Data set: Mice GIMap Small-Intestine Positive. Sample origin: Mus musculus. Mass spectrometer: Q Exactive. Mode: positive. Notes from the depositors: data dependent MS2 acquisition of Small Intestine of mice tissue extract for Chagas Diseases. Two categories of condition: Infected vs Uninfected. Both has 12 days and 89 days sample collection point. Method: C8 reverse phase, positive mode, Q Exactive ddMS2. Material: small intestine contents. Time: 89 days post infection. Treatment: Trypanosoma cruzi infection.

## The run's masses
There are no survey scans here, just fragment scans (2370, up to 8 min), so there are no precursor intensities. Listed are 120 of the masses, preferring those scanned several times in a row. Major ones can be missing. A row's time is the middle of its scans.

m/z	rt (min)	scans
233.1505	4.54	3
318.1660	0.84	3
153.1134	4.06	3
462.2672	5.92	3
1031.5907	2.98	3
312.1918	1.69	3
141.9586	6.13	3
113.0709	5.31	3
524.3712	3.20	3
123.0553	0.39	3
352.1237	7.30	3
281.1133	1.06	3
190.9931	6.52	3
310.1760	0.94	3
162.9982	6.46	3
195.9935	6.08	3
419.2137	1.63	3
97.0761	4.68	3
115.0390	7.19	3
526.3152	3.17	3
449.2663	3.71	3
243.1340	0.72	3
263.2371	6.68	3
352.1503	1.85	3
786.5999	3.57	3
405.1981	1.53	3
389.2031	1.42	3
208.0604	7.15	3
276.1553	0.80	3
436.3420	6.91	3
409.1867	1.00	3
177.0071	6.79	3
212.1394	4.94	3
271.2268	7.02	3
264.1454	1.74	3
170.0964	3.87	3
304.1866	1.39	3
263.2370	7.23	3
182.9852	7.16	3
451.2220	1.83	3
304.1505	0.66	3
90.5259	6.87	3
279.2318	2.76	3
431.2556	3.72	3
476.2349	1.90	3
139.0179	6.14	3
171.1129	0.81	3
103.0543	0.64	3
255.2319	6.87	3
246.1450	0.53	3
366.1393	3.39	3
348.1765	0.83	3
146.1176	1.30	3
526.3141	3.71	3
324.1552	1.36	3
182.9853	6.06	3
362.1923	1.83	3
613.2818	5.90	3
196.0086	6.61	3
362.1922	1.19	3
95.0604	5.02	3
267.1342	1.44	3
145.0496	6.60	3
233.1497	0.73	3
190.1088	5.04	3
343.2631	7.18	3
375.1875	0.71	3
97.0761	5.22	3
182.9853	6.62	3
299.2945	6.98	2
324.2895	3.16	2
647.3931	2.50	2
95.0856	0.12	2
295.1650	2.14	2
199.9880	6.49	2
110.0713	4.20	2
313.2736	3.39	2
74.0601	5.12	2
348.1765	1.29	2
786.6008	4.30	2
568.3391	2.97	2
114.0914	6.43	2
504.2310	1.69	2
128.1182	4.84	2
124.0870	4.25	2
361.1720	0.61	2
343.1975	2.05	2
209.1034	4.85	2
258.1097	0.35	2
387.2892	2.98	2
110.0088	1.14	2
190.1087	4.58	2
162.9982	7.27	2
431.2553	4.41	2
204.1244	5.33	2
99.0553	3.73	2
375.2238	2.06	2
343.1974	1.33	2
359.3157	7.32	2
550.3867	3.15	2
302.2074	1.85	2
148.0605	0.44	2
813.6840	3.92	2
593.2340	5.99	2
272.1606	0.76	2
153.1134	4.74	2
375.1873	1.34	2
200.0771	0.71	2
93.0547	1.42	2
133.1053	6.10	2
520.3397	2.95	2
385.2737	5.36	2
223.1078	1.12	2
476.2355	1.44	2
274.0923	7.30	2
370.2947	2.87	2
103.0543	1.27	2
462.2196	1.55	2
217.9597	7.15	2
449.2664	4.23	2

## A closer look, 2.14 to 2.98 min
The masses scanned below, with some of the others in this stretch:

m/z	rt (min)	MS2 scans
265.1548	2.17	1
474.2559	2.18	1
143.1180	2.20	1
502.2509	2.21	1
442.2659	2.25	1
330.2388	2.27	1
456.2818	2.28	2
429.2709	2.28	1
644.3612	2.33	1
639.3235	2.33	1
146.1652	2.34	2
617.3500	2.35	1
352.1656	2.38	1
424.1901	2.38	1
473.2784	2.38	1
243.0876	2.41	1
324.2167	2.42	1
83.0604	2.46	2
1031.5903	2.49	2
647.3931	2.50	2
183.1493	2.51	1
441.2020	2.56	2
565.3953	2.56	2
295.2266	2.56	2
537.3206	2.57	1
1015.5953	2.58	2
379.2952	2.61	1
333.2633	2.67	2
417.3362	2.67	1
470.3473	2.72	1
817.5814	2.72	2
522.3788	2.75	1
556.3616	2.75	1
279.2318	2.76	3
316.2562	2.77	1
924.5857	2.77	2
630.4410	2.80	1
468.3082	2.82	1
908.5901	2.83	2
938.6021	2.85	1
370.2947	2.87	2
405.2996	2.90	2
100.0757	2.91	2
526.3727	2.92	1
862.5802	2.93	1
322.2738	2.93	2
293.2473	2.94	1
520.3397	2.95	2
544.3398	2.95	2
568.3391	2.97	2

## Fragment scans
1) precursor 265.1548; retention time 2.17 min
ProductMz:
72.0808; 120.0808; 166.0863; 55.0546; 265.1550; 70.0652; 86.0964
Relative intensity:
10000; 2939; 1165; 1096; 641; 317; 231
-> Likely Valylphenylalanine, CC(C)C(N)C(=O)NC(Cc1ccccc1)C(=O)O or a close isomer (C14H20N2O3, [M+H]+).
Annotated peaks: 265.1550 C14H21N2O3+ (precursor) | 166.0863 C9H12NO2+ (C5H9NO lost) | 120.0808 C8H10N+ | 72.0808 C4H10N+ | 55.0546 C4H7+

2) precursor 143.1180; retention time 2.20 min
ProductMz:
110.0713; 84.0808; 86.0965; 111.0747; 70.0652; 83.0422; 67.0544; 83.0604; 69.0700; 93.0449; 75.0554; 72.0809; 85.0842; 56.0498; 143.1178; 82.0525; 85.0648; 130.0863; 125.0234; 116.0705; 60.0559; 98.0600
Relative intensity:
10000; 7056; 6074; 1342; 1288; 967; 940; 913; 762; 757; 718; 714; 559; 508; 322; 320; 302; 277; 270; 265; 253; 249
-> Ion formula C7H15N2O+; adduct and structure open. May be an in-source fragment.
Annotated peaks: 143.1178 C7H15N2O+ (precursor) | 86.0965 C5H12N+ (C2H3NO lost) | 84.0808 C5H10N+ (C2H5NO lost) | 83.0604 C4H7N2+ (C3H8O lost) | 75.0554 C2H7N2O+ (C5H8 lost) | 72.0809 C4H10N+ (C3H5NO lost) | 70.0652 C4H8N+ (C3H7NO lost) | 69.0700 C5H9+ (C2H6N2O lost) | 67.0544 C5H7+ (C2H8N2O lost) | 56.0498 C3H6N+ (C4H9NO lost)

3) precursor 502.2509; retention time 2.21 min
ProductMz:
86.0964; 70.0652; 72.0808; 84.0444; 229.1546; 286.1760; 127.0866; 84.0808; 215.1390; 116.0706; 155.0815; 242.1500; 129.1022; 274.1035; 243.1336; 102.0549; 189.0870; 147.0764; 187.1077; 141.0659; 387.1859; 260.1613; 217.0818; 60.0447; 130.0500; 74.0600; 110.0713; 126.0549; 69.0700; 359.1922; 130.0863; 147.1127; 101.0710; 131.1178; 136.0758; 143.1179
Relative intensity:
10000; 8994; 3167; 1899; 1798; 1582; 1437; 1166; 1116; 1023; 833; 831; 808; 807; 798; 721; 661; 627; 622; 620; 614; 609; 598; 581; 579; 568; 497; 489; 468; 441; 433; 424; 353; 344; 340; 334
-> Likely formula C21H35N5O9 ([M+H]+, ion C21H36N5O9+).
Annotated peaks: 359.1922 C15H27N4O6+ | 286.1760 C13H24N3O4+ | 274.1035 C10H16N3O6+ | 260.1613 C11H22N3O4+ | 243.1336 C11H19N2O4+ | 242.1500 C11H20N3O3+ | 229.1546 C11H21N2O3+ | 217.0818 C8H13N2O5+ | 215.1390 C10H19N2O3+ | 189.0870 C7H13N2O4+ | 187.1077 C8H15N2O3+ | 155.0815 C7H11N2O2+ | 147.1127 C6H15N2O2+ | 147.0764 C5H11N2O3+ | 141.0659 C6H9N2O2+ | 130.0863 C6H12NO2+ | 130.0500 C5H8NO3+ | 129.1022 C6H13N2O+ | 127.0866 C6H11N2O+ | 126.0549 C6H8NO2+ | 116.0706 C5H10NO2+ | 110.0713 C5H8N3+ | 102.0549 C4H8NO2+ | 86.0964 C5H12N+ | 84.0808 C5H10N+ | 84.0444 C4H6NO+ | 74.0600 C3H8NO+ | 72.0808 C4H10N+ | 70.0652 C4H8N+ | 69.0700 C5H9+ | 60.0447 C2H6NO+

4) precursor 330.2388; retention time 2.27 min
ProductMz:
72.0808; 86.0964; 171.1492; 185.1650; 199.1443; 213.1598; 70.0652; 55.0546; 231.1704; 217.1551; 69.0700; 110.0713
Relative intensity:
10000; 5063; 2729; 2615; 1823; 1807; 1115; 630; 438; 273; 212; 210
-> [M+H]+ of C16H31N3O4; a weak lead is Val-Val-Ile, CCC(C)C(NC(=O)C(NC(=O)C(N)C(C)C)C(C)C)C(=O)O or something close to it.
Structure candidates for C16H31N3O4 [M+H]+, most likely first: Val-Val-Ile, CCC(C)C(NC(=O)C(NC(=O)C(N)C(C)C)C(C)C)C(=O)O (0.21) | Val-Ile-Val, CCC(C)C(NC(=O)C(N)C(C)C)C(=O)NC(C(=O)O)C(C)C (0.13) | none of these (0.66)
Annotated peaks: 231.1704 C11H23N2O3+ (C5H9NO lost) | 213.1598 C11H21N2O2+ | 199.1443 C10H19N2O2+ | 185.1650 C10H21N2O+ | 171.1492 C9H19N2O+ | 86.0964 C5H12N+ | 72.0808 C4H10N+ | 70.0652 C4H8N+ | 55.0546 C4H7+

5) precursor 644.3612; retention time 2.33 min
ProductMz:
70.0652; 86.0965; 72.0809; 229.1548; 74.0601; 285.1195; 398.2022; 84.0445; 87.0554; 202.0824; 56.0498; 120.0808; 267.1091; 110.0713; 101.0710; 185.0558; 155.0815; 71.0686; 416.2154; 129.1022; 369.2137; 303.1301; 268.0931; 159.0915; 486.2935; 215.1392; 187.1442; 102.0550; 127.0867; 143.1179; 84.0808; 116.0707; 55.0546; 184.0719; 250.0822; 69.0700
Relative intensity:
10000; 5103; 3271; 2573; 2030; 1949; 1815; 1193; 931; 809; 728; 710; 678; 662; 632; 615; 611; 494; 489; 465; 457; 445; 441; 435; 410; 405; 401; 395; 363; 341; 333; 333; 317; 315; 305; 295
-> Likely formula C28H49N7O10 ([M+H]+, ion C28H50N7O10+). This scan alone may not settle the call.
Annotated peaks: 486.2935 C22H40N5O7+ | 398.2022 C16H32NO10+ | 369.2137 C17H29N4O5+ | 303.1301 C11H19N4O6+ | 285.1195 C11H17N4O5+ | 268.0931 C11H14N3O5+ | 267.1091 C11H15N4O4+ | 229.1548 C11H21N2O3+ | 215.1392 C10H19N2O3+ | 202.0824 C7H12N3O4+ | 187.1442 C9H19N2O2+ | 185.0558 C7H9N2O4+ | 159.0915 C10H11N2+ | 155.0815 C7H11N2O2+ | 129.1022 C6H13N2O+ | 120.0808 C8H10N+ | 110.0713 C5H8N3+ | 101.0710 C4H9N2O+ | 87.0554 C3H7N2O+ | 86.0965 C5H12N+ | 84.0445 C4H6NO+ | 74.0601 C3H8NO+ | 72.0809 C4H10N+ | 70.0652 C4H8N+ | 56.0498 C3H6N+

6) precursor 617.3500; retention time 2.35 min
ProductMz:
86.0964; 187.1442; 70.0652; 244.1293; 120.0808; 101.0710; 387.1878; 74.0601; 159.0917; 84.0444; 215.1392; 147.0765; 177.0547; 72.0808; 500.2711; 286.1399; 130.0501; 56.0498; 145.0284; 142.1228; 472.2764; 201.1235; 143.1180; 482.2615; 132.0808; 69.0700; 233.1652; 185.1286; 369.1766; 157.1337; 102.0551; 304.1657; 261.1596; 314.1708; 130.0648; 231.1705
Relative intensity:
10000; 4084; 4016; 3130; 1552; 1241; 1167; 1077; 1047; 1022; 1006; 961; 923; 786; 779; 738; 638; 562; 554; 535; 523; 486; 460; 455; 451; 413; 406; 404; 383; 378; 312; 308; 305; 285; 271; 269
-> Best ion formula, uncertain: C27H49N6O10+.
Annotated peaks: 500.2711 C22H38N5O8+ | 482.2615 C22H36N5O7+ | 472.2764 C21H38N5O7+ | 387.1878 C16H27N4O7+ | 286.1399 C12H20N3O5+ | 244.1293 C10H18N3O4+ | 233.1652 C14H21N2O+ | 215.1392 C10H19N2O3+ | 201.1235 C9H17N2O3+ | 187.1442 C9H19N2O2+ | 185.1286 C9H17N2O2+ | 177.0547 C10H9O3+ | 159.0917 C10H11N2+ | 147.0765 C5H11N2O3+ | 145.0284 C9H5O2+ | 143.1180 C7H15N2O+ | 142.1228 C8H16NO+ | 132.0808 C9H10N+ | 130.0501 C5H8NO3+ | 120.0808 C8H10N+ | 101.0710 C4H9N2O+ | 86.0964 C5H12N+ | 84.0444 C4H6NO+ | 74.0601 C3H8NO+ | 72.0808 C4H10N+ | 70.0652 C4H8N+ | 69.0700 C5H9+ | 56.0498 C3H6N+

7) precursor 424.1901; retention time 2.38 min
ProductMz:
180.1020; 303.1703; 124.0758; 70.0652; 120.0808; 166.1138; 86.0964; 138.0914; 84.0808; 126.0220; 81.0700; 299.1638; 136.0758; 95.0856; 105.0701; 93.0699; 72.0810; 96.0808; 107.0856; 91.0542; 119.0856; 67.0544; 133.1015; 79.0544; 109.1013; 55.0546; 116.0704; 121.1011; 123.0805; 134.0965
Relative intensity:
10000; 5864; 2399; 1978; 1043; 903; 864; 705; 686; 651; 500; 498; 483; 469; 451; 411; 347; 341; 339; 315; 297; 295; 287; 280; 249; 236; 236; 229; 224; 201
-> Formula candidates: C20H30N3O5S+, score 0.55. Top candidate: [M+H]+ of C20H29N3O5S. Under C20H30N3O5S+: assigned product ions: 303.1703 C17H23N2O3+, 180.1020 C10H14NO2+, 138.0914 C8H12NO+, 136.0758 C8H10NO+, 126.0220 C2H8NO3S+, 124.0758 C7H10NO+, 120.0808 C8H10N+, 105.0701 C8H9+, 95.0856 C7H11+, 93.0699 C7H9+, 86.0964 C5H12N+, 84.0808 C5H10N+, 81.0700 C6H9+, 70.0652 C4H8N+. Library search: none.

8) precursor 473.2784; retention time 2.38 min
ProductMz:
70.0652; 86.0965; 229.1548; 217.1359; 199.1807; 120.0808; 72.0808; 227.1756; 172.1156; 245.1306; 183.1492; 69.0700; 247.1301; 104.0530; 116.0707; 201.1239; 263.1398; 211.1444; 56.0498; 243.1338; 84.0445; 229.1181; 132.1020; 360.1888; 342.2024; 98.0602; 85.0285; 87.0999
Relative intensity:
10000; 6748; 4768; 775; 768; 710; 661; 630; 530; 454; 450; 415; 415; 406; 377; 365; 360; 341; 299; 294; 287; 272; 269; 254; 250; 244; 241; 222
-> Low-mass fragments fit 120.0808 C8H10N+, 86.0965 C5H12N+, 72.0808 C4H10N+, 70.0652 C4H8N+. No confident formula. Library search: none.

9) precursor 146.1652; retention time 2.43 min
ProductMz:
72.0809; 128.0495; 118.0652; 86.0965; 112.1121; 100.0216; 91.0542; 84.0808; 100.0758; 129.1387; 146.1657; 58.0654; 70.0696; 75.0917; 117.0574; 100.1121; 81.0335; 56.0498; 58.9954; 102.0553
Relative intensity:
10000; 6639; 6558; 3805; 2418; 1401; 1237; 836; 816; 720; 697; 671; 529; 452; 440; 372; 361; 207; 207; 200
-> spermidine, NCCCCNCCCN; C7H19N3, [M+H]+. No standard was run.

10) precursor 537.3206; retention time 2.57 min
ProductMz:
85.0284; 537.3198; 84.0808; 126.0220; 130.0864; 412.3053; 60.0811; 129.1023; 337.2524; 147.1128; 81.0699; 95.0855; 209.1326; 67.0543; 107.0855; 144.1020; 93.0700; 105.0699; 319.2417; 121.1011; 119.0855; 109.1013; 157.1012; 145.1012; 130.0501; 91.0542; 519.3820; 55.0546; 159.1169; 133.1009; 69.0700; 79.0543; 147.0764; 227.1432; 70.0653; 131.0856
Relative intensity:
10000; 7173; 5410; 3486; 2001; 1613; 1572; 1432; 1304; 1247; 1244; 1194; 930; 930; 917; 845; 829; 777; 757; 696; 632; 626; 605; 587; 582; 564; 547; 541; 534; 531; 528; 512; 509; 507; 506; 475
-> Low-mass fragments fit 159.1169 C12H15+, 157.1012 C12H13+, 147.1128 C6H15N2O2+, 147.0764 C5H11N2O3+, 145.1012 C11H13+, 144.1020 C7H14NO2+, 133.1009 C10H13+, 130.0864 C6H12NO2+, 130.0501 C5H8NO3+, 129.1023 C6H13N2O+, 121.1011 C9H13+, 119.0855 C9H11+, 109.1013 C8H13+, 107.0855 C8H11+, 105.0699 C8H9+, 95.0855 C7H11+, 93.0700 C7H9+, 91.0542 C7H7+, 85.0284 C4H5O2+, 84.0808 C5H10N+, 81.0699 C6H9+, 79.0543 C6H7+, 70.0653 C4H8N+, 69.0700 C5H9+, 67.0543 C5H7+, 60.0811 C3H10N+, 55.0546 C4H7+. Formula candidates: C25H49N2O8S+, score 0.25. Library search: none.

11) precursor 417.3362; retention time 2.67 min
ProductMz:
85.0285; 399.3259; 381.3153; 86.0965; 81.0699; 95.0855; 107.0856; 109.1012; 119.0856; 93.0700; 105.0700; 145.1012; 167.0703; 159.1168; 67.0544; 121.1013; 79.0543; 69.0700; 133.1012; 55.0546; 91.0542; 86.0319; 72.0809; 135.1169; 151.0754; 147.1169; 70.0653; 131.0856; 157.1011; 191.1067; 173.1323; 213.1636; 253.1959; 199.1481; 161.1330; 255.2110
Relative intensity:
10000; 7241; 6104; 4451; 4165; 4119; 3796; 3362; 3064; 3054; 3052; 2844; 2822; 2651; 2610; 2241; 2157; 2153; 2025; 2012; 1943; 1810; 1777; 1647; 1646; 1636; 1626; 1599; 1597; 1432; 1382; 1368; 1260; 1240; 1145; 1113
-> Mass differences fit H2O to 399.3259, 2 H2O to 381.3153. Low-mass fragments fit 173.1323 C13H17+, 161.1330 C12H17+, 159.1168 C12H15+, 157.1011 C12H13+, 147.1169 C11H15+, 145.1012 C11H13+, 135.1169 C10H15+, 133.1012 C10H13+, 131.0856 C10H11+, 121.1013 C9H13+, 119.0856 C9H11+, 109.1012 C8H13+, 107.0856 C8H11+, 105.0700 C8H9+, 95.0855 C7H11+, 93.0700 C7H9+, 91.0542 C7H7+, 86.0965 C5H12N+, 85.0285 C4H5O2+, 81.0699 C6H9+, 79.0543 C6H7+, 72.0809 C4H10N+, 70.0653 C4H8N+, 69.0700 C5H9+, 67.0544 C5H7+, 55.0546 C4H7+. No confident formula. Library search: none.

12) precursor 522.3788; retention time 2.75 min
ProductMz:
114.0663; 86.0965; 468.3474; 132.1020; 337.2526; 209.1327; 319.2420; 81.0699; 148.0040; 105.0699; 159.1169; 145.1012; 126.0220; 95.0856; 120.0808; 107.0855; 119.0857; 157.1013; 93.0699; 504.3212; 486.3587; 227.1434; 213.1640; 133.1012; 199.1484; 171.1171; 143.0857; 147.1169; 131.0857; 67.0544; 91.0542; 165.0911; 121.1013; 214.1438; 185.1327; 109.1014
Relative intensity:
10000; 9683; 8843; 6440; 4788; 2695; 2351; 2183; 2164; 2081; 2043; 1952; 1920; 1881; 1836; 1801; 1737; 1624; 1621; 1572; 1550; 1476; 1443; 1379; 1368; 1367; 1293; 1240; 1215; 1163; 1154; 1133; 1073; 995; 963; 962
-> Ion formula C30H52NO6+; adduct and structure open.
Annotated peaks: 486.3587 C30H48NO4+ (2 H2O lost) | 468.3474 C30H46NO3+ (3 H2O lost) | 227.1434 C16H19O+ | 214.1438 C11H20NO3+ | 213.1640 C16H21+ | 209.1327 C16H17+ | 199.1484 C15H19+ | 185.1327 C14H17+ | 171.1171 C13H15+ | 165.0911 C10H13O2+ | 159.1169 C12H15+ | 157.1013 C12H13+ | 147.1169 C11H15+ | 145.1012 C11H13+ | 143.0857 C11H11+ | 133.1012 C10H13+ | 132.1020 C6H14NO2+ | 131.0857 C10H11+ | 121.1013 C9H13+ | 120.0808 C8H10N+ | 119.0857 C9H11+ | 109.1014 C8H13+ | 107.0855 C8H11+ | 105.0699 C8H9+ | 95.0856 C7H11+ | 93.0699 C7H9+ | 91.0542 C7H7+ | 86.0965 C5H12N+ | 81.0699 C6H9+ | 67.0544 C5H7+

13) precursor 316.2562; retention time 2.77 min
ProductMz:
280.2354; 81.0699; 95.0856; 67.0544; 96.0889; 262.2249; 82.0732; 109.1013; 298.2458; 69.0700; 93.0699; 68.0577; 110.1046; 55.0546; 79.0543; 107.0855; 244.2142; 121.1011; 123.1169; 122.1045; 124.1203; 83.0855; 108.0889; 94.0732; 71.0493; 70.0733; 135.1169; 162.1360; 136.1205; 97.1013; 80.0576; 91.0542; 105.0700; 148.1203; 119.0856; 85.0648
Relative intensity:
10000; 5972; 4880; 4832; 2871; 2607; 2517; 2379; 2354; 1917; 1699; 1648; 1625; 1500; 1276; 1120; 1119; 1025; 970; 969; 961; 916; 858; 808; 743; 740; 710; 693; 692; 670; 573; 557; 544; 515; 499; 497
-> Best ion formula, uncertain: C18H35O4+. What was isolated is the M+1 isotope of that ion.

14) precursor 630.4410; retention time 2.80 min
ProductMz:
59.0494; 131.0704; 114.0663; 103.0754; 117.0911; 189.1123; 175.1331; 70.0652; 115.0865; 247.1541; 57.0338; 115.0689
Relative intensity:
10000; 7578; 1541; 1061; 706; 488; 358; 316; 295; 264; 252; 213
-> Best ion formula, uncertain: C30H64NO12+.
Structure candidates for C30H60O12 [M+NH4]+, most likely first: CC(O)COC(C)COC(C)COC(C)COC(C)COC(C)COC(C)COC(C)COC(C)COC(C)C(=O)O (in silico) (0.07) | CC(O)COC(C)COC(C)COC(C)COC(C)COC(C)COC(C)COC(C)COC(C)COCCC(=O)O (0.04) | none of these (0.89)
Annotated peaks: 189.1123 C9H17O4+ | 131.0704 C6H11O3+ | 117.0911 C6H13O2+ | 103.0754 C5H11O2+ | 59.0494 C3H7O+

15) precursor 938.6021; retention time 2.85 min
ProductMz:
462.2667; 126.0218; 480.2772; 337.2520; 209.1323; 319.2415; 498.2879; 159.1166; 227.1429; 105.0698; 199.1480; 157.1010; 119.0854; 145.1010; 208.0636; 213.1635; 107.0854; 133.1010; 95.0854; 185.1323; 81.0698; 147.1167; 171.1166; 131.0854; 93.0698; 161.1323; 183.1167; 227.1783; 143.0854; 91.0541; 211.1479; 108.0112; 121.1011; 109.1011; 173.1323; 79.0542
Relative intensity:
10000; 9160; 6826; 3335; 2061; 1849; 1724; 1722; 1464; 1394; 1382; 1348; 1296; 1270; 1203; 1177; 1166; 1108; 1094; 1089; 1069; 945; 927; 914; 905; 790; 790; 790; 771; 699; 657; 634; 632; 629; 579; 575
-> Low-mass fragments fit 173.1323 C13H17+, 171.1166 C13H15+, 161.1323 C12H17+, 159.1166 C12H15+, 157.1010 C12H13+, 147.1167 C11H15+, 145.1010 C11H13+, 143.0854 C11H11+, 133.1010 C10H13+, 131.0854 C10H11+, 121.1011 C9H13+, 119.0854 C9H11+, 109.1011 C8H13+, 107.0854 C8H11+, 105.0698 C8H9+, 95.0854 C7H11+, 93.0698 C7H9+, 91.0541 C7H7+, 81.0698 C6H9+, 79.0542 C6H7+. No confident formula. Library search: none.

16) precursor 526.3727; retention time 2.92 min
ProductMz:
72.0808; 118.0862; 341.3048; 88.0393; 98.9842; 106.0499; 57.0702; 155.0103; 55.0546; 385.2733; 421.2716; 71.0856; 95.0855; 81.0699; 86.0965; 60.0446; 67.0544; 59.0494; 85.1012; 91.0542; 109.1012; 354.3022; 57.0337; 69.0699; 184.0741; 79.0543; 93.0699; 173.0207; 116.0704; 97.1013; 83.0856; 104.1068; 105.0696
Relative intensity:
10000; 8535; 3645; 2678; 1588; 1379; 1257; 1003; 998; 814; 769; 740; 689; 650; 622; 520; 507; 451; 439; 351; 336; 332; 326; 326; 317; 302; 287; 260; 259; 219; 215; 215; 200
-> Low-mass fragments fit 118.0862 C5H12NO2+, 106.0499 C3H8NO3+, 95.0855 C7H11+, 88.0393 C3H6NO2+, 86.0965 C5H12N+, 81.0699 C6H9+, 72.0808 C4H10N+, 71.0856 C5H11+, 67.0544 C5H7+, 60.0446 C2H6NO+, 57.0702 C4H9+, 55.0546 C4H7+. No confident formula. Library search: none.

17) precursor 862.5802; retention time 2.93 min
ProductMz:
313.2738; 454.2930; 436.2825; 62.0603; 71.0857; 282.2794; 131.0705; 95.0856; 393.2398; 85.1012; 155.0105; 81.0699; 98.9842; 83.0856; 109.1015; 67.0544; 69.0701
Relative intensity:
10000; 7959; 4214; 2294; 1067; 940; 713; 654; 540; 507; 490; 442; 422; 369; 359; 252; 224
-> Low-mass fragments fit 131.0705 C6H11O3+, 95.0856 C7H11+, 85.1012 C6H13+, 71.0857 C5H11+, 62.0603 C2H8NO+. No confident formula. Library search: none.

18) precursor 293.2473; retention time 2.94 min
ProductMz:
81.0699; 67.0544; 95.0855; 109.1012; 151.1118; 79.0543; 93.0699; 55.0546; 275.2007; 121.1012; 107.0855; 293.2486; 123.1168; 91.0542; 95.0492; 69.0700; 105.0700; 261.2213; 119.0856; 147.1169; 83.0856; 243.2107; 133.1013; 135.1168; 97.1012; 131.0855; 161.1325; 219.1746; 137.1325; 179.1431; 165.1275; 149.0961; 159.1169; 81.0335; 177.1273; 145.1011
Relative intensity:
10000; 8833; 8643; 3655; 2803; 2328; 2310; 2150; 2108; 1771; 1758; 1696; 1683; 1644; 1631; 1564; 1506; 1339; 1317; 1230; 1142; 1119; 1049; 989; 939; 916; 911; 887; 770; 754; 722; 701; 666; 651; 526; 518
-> A weak lead: FA 18:3 methyl ester, C19H32O2, [M+H]+.
Annotated peaks: 293.2486 C19H33O2+ (precursor) | 261.2213 C18H29O+ (CH4O lost) | 243.2107 C18H27+ | 219.1746 C15H23O+ (C4H10O lost) | 179.1431 C12H19O+ | 177.1273 C12H17O+ | 165.1275 C11H17O+ | 161.1325 C12H17+ | 159.1169 C12H15+ | 151.1118 C10H15O+ | 149.0961 C10H13O+ | 147.1169 C11H15+ | 145.1011 C11H13+ | 137.1325 C10H17+ | 135.1168 C10H15+ | 133.1013 C10H13+ | 131.0855 C10H11+ | 123.1168 C9H15+ | 121.1012 C9H13+ | 119.0856 C9H11+ | 109.1012 C8H13+ | 107.0855 C8H11+ | 105.0700 C8H9+ | 97.1012 C7H13+ | 95.0855 C7H11+ | 95.0492 C6H7O+ | 93.0699 C7H9+ | 91.0542 C7H7+ | 83.0856 C6H11+ | 81.0699 C6H9+ | 81.0335 C5H5O+ | 79.0543 C6H7+ | 69.0700 C5H9+ | 67.0544 C5H7+ | 55.0546 C4H7+

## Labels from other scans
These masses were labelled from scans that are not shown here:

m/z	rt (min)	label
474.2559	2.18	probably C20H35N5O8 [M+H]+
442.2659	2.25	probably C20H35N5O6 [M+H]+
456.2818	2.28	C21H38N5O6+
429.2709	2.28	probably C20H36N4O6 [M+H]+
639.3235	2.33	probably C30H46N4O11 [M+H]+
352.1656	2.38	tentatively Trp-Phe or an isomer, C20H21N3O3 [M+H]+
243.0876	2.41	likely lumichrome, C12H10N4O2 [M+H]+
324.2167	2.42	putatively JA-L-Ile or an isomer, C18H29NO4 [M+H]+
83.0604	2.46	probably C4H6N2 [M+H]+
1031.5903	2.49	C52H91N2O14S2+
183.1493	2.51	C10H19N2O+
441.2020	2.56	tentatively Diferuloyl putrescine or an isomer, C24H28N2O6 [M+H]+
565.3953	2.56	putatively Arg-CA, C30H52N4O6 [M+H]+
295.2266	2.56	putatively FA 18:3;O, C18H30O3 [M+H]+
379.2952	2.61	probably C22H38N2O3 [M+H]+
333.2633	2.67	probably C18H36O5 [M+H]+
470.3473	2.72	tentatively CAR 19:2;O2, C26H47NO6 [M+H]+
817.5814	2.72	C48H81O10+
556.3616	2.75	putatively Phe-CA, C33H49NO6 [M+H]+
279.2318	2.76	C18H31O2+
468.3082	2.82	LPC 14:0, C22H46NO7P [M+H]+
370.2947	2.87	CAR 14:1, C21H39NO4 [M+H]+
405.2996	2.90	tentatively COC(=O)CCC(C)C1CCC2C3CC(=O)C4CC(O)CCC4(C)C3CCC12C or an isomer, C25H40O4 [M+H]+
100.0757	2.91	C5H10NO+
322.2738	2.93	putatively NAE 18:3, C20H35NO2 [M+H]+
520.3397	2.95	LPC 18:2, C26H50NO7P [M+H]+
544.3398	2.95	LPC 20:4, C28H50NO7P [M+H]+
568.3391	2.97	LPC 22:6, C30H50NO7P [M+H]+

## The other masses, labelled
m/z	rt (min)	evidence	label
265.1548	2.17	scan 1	likely Valylphenylalanine or an isomer, C14H20N2O3 [M+H]+
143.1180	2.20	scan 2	C7H15N2O+
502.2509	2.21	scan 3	probably C21H35N5O9 [M+H]+
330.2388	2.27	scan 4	tentatively Val-Val-Ile or an isomer, C16H31N3O4 [M+H]+
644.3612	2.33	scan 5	probably C28H49N7O10 [M+H]+
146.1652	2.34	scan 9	likely spermidine, C7H19N3 [M+H]+
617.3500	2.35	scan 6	tentatively C27H49N6O10+
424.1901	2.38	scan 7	unknown
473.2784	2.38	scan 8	unknown
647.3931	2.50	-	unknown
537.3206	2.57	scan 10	unknown
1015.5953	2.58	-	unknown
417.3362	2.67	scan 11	unknown
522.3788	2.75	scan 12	C30H52NO6+
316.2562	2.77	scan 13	perhaps an isotope peak of C18H35O4+
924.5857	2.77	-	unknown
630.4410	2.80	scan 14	tentatively C30H64NO12+
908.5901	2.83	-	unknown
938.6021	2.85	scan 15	unknown
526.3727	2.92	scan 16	unknown
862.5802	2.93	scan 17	unknown
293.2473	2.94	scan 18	tentatively FA 18:3 methyl ester, C19H32O2 [M+H]+